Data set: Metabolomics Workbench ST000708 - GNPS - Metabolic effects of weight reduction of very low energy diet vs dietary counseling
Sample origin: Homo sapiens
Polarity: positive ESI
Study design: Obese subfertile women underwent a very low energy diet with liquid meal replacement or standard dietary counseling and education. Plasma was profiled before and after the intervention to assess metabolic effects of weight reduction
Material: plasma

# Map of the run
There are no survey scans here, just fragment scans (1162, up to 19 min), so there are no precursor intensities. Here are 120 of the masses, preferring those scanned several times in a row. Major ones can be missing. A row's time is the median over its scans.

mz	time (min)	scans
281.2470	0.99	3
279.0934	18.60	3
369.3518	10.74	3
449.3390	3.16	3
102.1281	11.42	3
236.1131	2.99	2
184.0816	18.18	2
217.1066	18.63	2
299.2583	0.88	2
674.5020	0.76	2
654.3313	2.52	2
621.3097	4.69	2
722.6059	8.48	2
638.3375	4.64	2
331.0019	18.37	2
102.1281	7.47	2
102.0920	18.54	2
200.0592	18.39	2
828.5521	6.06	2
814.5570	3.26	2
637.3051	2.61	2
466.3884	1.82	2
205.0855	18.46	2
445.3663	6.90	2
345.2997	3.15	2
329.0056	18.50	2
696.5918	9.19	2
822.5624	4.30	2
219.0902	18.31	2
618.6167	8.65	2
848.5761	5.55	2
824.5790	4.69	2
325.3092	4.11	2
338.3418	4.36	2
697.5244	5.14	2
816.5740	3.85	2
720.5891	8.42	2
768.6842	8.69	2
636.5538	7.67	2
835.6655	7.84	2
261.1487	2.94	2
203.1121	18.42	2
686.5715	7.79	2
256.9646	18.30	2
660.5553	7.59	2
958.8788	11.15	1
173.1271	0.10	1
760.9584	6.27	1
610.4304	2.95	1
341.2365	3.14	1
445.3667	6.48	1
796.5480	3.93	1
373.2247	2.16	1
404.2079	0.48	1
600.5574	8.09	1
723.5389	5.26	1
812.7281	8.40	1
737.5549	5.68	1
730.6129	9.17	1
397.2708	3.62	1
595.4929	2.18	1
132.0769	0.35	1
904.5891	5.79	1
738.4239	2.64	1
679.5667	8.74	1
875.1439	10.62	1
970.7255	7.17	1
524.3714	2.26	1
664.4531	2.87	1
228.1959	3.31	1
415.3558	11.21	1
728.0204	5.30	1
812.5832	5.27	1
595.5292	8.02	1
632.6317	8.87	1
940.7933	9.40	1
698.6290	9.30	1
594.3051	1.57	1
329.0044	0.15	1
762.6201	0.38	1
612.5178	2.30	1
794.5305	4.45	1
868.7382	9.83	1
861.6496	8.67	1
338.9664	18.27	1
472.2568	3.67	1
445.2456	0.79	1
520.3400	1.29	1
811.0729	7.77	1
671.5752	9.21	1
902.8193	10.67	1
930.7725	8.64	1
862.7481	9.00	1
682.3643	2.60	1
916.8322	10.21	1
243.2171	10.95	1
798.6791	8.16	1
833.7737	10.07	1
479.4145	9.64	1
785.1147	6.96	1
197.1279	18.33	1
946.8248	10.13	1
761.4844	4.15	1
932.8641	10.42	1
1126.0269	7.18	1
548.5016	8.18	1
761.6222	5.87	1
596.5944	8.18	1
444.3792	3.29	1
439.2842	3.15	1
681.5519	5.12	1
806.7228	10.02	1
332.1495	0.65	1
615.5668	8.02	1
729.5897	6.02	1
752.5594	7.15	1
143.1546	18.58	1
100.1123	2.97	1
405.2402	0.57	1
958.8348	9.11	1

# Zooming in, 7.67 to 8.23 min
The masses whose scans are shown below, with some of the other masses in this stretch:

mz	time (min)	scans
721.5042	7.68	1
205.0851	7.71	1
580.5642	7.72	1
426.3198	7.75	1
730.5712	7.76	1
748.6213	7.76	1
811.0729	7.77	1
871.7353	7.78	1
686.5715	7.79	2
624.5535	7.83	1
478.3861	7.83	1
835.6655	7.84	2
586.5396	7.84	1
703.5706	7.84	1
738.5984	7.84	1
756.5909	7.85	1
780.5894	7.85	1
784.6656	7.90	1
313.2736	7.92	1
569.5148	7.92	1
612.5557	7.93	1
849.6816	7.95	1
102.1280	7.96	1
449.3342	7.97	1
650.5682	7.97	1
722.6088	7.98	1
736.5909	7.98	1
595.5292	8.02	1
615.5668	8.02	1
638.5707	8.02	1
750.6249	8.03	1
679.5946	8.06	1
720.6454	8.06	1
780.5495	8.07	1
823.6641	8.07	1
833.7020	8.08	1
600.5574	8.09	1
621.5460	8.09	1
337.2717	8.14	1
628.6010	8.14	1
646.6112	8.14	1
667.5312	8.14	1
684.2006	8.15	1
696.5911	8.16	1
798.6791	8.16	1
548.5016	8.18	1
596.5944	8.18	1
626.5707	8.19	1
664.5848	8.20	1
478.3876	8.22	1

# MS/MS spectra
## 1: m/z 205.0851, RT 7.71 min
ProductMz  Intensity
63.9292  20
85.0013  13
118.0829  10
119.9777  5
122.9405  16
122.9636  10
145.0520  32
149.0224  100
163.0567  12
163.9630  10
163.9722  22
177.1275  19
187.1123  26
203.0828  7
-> Best ion formula, uncertain: C12H13O3+. The call may need more than this one scan.

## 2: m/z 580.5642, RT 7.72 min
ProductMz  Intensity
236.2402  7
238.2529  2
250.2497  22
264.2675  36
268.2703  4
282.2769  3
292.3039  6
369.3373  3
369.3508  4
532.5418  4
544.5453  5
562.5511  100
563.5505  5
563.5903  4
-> Lipid: Cer 18:1;O2/19:0 (C37H73NO3, [M+H]+). Double-bond positions are not determined.
Fragment ions: 264.2675 C18H34N+; 544.5453 C37H70NO+ (2 H2O lost)

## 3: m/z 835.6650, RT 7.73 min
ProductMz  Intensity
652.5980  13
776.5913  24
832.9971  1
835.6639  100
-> [M+Na]+ of SM 42:2;O2, C47H93N2O6P. Confidence 0.99.
Fragment ions: 776.5913 C44H84NNaO6P+ (C3H9N lost); 835.6639 precursor

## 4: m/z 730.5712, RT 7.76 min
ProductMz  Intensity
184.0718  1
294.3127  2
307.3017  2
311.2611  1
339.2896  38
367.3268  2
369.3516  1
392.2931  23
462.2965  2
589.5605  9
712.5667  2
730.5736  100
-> The ion is C41H81NO7P+. Confidence 1.00.
Fragment ions: 339.2896 C21H39O3+; 462.2965 C23H45NO6P+; 712.5667 C41H79NO6P+ (H2O lost); 730.5736 precursor

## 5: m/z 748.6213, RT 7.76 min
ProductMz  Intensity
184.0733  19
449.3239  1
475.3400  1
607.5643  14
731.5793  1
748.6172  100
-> [M+H]+ of PC O-34:0, C42H86NO7P (rule-based lipid annotation).
Fragment ions: 184.0733 C5H15NO4P+; 607.5643 C39H75O4+; 748.6172 precursor

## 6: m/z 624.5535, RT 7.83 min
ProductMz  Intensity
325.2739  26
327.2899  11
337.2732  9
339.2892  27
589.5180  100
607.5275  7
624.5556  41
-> [M+NH4]+ of DG 35:2, C38H70O5 (rule-based lipid annotation).
Fragment ions: 325.2739 C20H37O3+; 327.2899 C20H39O3+; 337.2732 C21H37O3+; 339.2892 C21H39O3+; 589.5180 C38H69O4+ (H2O + NH3 lost); 607.5275 C38H71O5+ (NH3 lost); 624.5556 precursor

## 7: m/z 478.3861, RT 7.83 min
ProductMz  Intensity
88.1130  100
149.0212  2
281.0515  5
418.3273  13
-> Best ion formula, uncertain: C29H52NO4+. A better scan would help confirm this. Confidence 0.62.
Fragment ions: 88.1130 C5H14N+

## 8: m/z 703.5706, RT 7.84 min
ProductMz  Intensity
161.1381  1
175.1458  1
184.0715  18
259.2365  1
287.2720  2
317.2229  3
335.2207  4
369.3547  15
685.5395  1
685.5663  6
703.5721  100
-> Fragments are those of a sphingomyelin. Mass fits SM 34:1;O2, C39H79N2O6P, as [M+H]+.
Fragment ions: 259.2365 C14H31N2O2+; 287.2720 C21H35+; 685.5663 C39H78N2O5P+ (H2O lost); 703.5721 precursor

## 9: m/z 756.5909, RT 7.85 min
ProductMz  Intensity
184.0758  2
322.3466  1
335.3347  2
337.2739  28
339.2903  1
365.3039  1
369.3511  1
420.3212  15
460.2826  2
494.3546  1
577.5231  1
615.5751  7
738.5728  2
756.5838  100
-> The ion is C43H83NO7P+. Confidence 1.00.
Fragment ions: 184.0758 C12H10NO+; 337.2739 C21H37O3+; 365.3039 C23H41O3+; 420.3212 C22H47NO4P+; 460.2826 C23H43NO6P+; 615.5751 C41H75O3+; 756.5838 precursor

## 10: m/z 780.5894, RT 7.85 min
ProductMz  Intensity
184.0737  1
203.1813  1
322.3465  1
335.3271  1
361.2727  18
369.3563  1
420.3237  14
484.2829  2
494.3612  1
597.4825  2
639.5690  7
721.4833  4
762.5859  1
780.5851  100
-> The ion is C45H83NO7P+. Confidence 1.00. Class: Glycerophospholipids.
Fragment ions: 184.0737 C5H15NO4P+; 322.3465 C22H44N+; 361.2727 C23H37O3+; 484.2829 C25H43NO6P+; 494.3612 C25H53NO6P+; 597.4825 C32H70O7P+; 639.5690 C43H75O3+; 780.5851 precursor

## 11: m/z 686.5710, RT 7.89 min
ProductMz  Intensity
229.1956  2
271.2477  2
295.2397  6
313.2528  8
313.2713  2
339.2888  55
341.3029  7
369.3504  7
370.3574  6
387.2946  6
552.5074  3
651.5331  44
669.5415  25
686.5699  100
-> Ion C43H76NO5+, likely [M+NH4]+ of C43H72O5; structure open. Confidence 0.95.
Fragment ions: 229.1956 C17H25+; 313.2528 C22H33O+; 339.2888 C21H39O3+; 341.3029 C21H41O3+; 369.3504 C27H45+; 370.3574 C27H46+•; 651.5331 C43H71O4+ (H2O + NH3 lost); 669.5415 C43H73O5+ (NH3 lost); 686.5699 precursor

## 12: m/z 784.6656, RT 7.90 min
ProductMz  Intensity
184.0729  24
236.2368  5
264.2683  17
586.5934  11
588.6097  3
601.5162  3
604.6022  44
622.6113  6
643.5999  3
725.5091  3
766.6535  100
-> Ion C46H90NO8+, likely [M+H]+ of C46H89NO8; structure open. Confidence 1.00.
Fragment ions: 236.2368 C16H30N+; 264.2683 C18H34N+; 586.5934 C40H76NO+; 604.6022 C40H78NO2+; 622.6113 C40H80NO3+; 766.6535 C46H88NO7+ (H2O lost)

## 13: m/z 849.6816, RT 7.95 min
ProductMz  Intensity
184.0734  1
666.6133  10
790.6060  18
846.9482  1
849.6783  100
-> [M+Na]+ of SM 43:2;O2, C48H95N2O6P. Confidence 0.99.
Fragment ions: 790.6060 C45H86NNaO6P+ (C3H9N lost); 849.6783 precursor

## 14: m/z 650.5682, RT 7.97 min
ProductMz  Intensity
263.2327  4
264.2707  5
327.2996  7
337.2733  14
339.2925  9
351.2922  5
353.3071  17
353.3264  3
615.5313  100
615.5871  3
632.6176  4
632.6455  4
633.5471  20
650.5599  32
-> Ion C40H76NO5+, likely [M+NH4]+ of C40H72O5; structure open. Confidence 0.97.
Fragment ions: 337.2733 C21H37O3+; 615.5313 C40H71O4+ (H2O + NH3 lost); 633.5471 C40H73O5+ (NH3 lost)

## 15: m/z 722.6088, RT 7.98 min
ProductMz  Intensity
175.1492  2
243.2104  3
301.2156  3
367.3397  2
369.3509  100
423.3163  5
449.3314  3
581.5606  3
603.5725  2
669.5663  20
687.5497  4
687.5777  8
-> The ion is C47H80NO4+. Confidence 0.99.
Fragment ions: 369.3509 C27H45+; 669.5663 C43H75NO4+•

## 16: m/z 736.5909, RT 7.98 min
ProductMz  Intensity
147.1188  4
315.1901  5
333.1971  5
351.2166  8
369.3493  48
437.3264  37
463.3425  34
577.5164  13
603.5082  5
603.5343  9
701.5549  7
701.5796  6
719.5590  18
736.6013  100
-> Ion C47H78NO5+, likely [M+NH4]+ of C47H74O5; structure open. A better scan would help confirm this. Confidence 0.73.
Fragment ions: 351.2166 C20H31O5+; 369.3493 C27H45+; 437.3264 C26H45O5+; 463.3425 C28H47O5+; 577.5164 C37H69O4+; 603.5343 C39H71O4+; 701.5549 C47H73O4+ (H2O + NH3 lost); 719.5590 C47H75O5+ (NH3 lost)

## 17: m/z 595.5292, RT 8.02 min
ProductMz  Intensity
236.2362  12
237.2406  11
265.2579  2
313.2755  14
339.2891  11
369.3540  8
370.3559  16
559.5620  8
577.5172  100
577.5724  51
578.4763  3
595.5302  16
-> Ion C37H71O5+, likely [M+H]+ of C37H70O5; structure open. Confidence 0.99.
Fragment ions: 313.2755 C19H37O3+; 339.2891 C21H39O3+; 577.5172 C37H69O4+ (H2O lost); 595.5302 precursor

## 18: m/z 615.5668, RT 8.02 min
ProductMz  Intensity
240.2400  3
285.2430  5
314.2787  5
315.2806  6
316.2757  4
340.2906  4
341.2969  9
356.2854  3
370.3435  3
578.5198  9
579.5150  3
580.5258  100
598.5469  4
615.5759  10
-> Ranked ion formulas (unconfirmed): C36H75N2O5+ 0.24. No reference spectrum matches.

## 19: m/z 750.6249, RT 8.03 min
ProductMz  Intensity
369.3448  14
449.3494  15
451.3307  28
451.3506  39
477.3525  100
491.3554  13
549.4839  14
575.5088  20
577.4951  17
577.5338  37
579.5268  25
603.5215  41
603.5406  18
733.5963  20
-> Precursor loses NH3 to 733.5963. No formula scored well. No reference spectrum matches.

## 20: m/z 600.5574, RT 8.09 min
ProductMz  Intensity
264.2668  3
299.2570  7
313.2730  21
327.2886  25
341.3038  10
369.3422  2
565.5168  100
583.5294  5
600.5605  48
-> diacylglycerol; DG 33:0; C36H70O5; [M+NH4]+.
Fragment ions: 299.2570 C18H35O3+; 313.2730 C19H37O3+; 327.2886 C20H39O3+; 341.3038 C21H41O3+; 565.5168 C36H69O4+ (H2O + NH3 lost); 583.5294 C36H71O5+ (NH3 lost); 600.5605 precursor

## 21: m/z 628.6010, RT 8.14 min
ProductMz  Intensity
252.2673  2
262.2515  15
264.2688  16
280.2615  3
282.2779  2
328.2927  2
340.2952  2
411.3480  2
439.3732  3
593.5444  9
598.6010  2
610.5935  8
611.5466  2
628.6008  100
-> The ion is C42H78NO2+. Confidence 0.99.
Fragment ions: 252.2673 C17H34N+; 262.2515 C18H32N+; 264.2688 C18H34N+; 280.2615 C18H34NO+; 282.2779 C18H36NO+; 610.5935 C42H76NO+ (H2O lost); 628.6008 precursor

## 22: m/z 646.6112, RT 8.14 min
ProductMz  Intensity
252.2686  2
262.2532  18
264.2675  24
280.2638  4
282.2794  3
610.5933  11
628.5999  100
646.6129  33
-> Ion C42H80NO3+, likely [M+H]+ of C42H79NO3; structure open. Confidence 0.99.
Fragment ions: 262.2532 C18H32N+; 264.2675 C18H34N+; 610.5933 C42H76NO+ (2 H2O lost); 628.5999 C42H78NO2+ (H2O lost); 646.6129 precursor

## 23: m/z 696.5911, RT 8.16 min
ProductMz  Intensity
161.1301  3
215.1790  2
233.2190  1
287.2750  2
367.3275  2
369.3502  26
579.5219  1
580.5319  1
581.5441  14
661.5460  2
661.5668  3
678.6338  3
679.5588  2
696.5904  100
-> Ion C45H78NO4+, likely [M+NH4]+ of C45H74O4; structure open. Confidence 0.90. Class: Steroids and steroid derivatives.
Fragment ions: 215.1790 C16H23+; 287.2750 C21H35+; 369.3502 C27H45+; 580.5319 C36H70NO4+; 696.5904 precursor

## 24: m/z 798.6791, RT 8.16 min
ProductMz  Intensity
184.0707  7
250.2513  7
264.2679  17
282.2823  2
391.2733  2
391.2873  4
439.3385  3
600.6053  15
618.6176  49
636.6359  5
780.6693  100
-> Ion C47H92NO8+, likely [M+H]+ of C47H91NO8; structure open. Confidence 0.99.
Fragment ions: 250.2513 C17H32N+; 264.2679 C18H34N+; 600.6053 C41H78NO+; 618.6176 C41H80NO2+; 780.6693 C47H90NO7+ (H2O lost)

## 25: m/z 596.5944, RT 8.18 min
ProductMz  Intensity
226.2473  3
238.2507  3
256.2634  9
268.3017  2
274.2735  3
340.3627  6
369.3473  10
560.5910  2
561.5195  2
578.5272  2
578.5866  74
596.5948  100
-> Precursor loses H2O to 578.5866. Ranked ion formulas (unconfirmed): C38H78NO3+ 0.90. If right, neutral C38H77NO3, [M+H]+. Assuming C38H78NO3+: assigned ions: 578.5866 C38H76NO2+, 274.2735 C16H36NO2+, 256.2634 C16H34NO+. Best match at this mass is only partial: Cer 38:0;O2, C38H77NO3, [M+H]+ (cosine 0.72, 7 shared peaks).

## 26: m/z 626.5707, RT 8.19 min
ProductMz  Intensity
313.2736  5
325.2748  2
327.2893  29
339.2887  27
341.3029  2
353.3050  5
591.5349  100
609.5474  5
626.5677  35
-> Fragments are those of a diacylglycerol. Mass fits DG 17:0_18:1, C38H72O5, as [M+NH4]+.
Fragment ions: 313.2736 C19H37O3+; 327.2893 C20H39O3+; 339.2887 C21H39O3+; 353.3050 C22H41O3+; 591.5349 C38H71O4+ (H2O + NH3 lost); 609.5474 C38H73O5+ (NH3 lost); 626.5677 precursor

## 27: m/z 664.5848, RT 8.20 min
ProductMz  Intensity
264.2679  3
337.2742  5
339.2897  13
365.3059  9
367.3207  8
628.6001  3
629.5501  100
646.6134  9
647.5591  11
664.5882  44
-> Ion C41H78NO5+, likely [M+NH4]+ of C41H74O5; structure open. Confidence 0.96.
Fragment ions: 337.2742 C21H37O3+; 339.2897 C21H39O3+; 365.3059 C23H41O3+; 367.3207 C23H43O3+; 629.5501 C41H73O4+ (H2O + NH3 lost); 647.5591 C41H75O5+ (NH3 lost); 664.5882 precursor

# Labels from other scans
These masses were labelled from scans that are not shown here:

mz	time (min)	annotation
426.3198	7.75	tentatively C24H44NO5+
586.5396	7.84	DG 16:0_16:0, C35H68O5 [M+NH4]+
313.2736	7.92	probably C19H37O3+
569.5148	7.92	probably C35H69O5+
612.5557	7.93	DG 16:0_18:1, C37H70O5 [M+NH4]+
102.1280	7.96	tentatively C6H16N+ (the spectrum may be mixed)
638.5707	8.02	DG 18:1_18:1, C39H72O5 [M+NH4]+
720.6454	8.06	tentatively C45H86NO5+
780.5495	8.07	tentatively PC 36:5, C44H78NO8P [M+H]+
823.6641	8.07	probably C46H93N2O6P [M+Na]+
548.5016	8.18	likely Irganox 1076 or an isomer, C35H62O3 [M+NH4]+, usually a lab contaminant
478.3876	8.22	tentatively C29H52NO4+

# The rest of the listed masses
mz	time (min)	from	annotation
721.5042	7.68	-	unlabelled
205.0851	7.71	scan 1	tentatively C12H13O3+
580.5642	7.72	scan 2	Cer 18:1;O2/19:0, C37H73NO3 [M+H]+
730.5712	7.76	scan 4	C41H81NO7P+
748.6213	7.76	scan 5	PC O-34:0, C42H86NO7P [M+H]+
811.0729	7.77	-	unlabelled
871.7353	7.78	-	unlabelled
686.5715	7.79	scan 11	probably C43H72O5 [M+NH4]+
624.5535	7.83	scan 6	DG 35:2, C38H70O5 [M+NH4]+
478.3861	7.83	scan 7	tentatively C29H52NO4+
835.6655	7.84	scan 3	SM 42:2;O2, C47H93N2O6P [M+Na]+
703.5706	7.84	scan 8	SM 34:1;O2, C39H79N2O6P [M+H]+
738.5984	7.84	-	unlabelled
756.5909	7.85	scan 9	C43H83NO7P+
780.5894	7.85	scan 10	C45H83NO7P+
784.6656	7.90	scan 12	probably C46H89NO8 [M+H]+
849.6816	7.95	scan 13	SM 43:2;O2, C48H95N2O6P [M+Na]+
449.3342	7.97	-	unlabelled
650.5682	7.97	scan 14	probably C40H72O5 [M+NH4]+
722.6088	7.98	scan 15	C47H80NO4+
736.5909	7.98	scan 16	probably C47H74O5 [M+NH4]+
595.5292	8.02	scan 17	probably C37H70O5 [M+H]+
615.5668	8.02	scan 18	unlabelled
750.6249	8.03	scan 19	unlabelled
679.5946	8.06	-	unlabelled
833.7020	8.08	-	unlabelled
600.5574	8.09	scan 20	DG 33:0, C36H70O5 [M+NH4]+
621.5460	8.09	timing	probably [M+H]+ of the molecule that gives 638.5707 (DG 18:1_18:1)
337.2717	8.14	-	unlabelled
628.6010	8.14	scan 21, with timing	probably [M+H-H2O]+ of the molecule that gives 646.6112 (C42H79NO3)
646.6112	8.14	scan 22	probably C42H79NO3 [M+H]+
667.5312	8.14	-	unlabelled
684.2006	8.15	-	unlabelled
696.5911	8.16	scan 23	probably C45H74O4 [M+NH4]+
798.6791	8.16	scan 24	probably C47H91NO8 [M+H]+
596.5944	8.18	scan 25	unlabelled
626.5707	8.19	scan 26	DG 17:0_18:1, C38H72O5 [M+NH4]+
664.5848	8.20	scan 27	probably C41H74O5 [M+NH4]+

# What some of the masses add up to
- At 8.02 min, 2 masses probably come from one molecule, DG 18:1_18:1 (C39H72O5): 638.5707 [M+NH4]+ and 621.5460 [M+H]+.
- At 8.14 min, 2 masses probably come from one molecule, C42H79NO3: 646.6112 [M+H]+ and 628.6010 [M+H-H2O]+.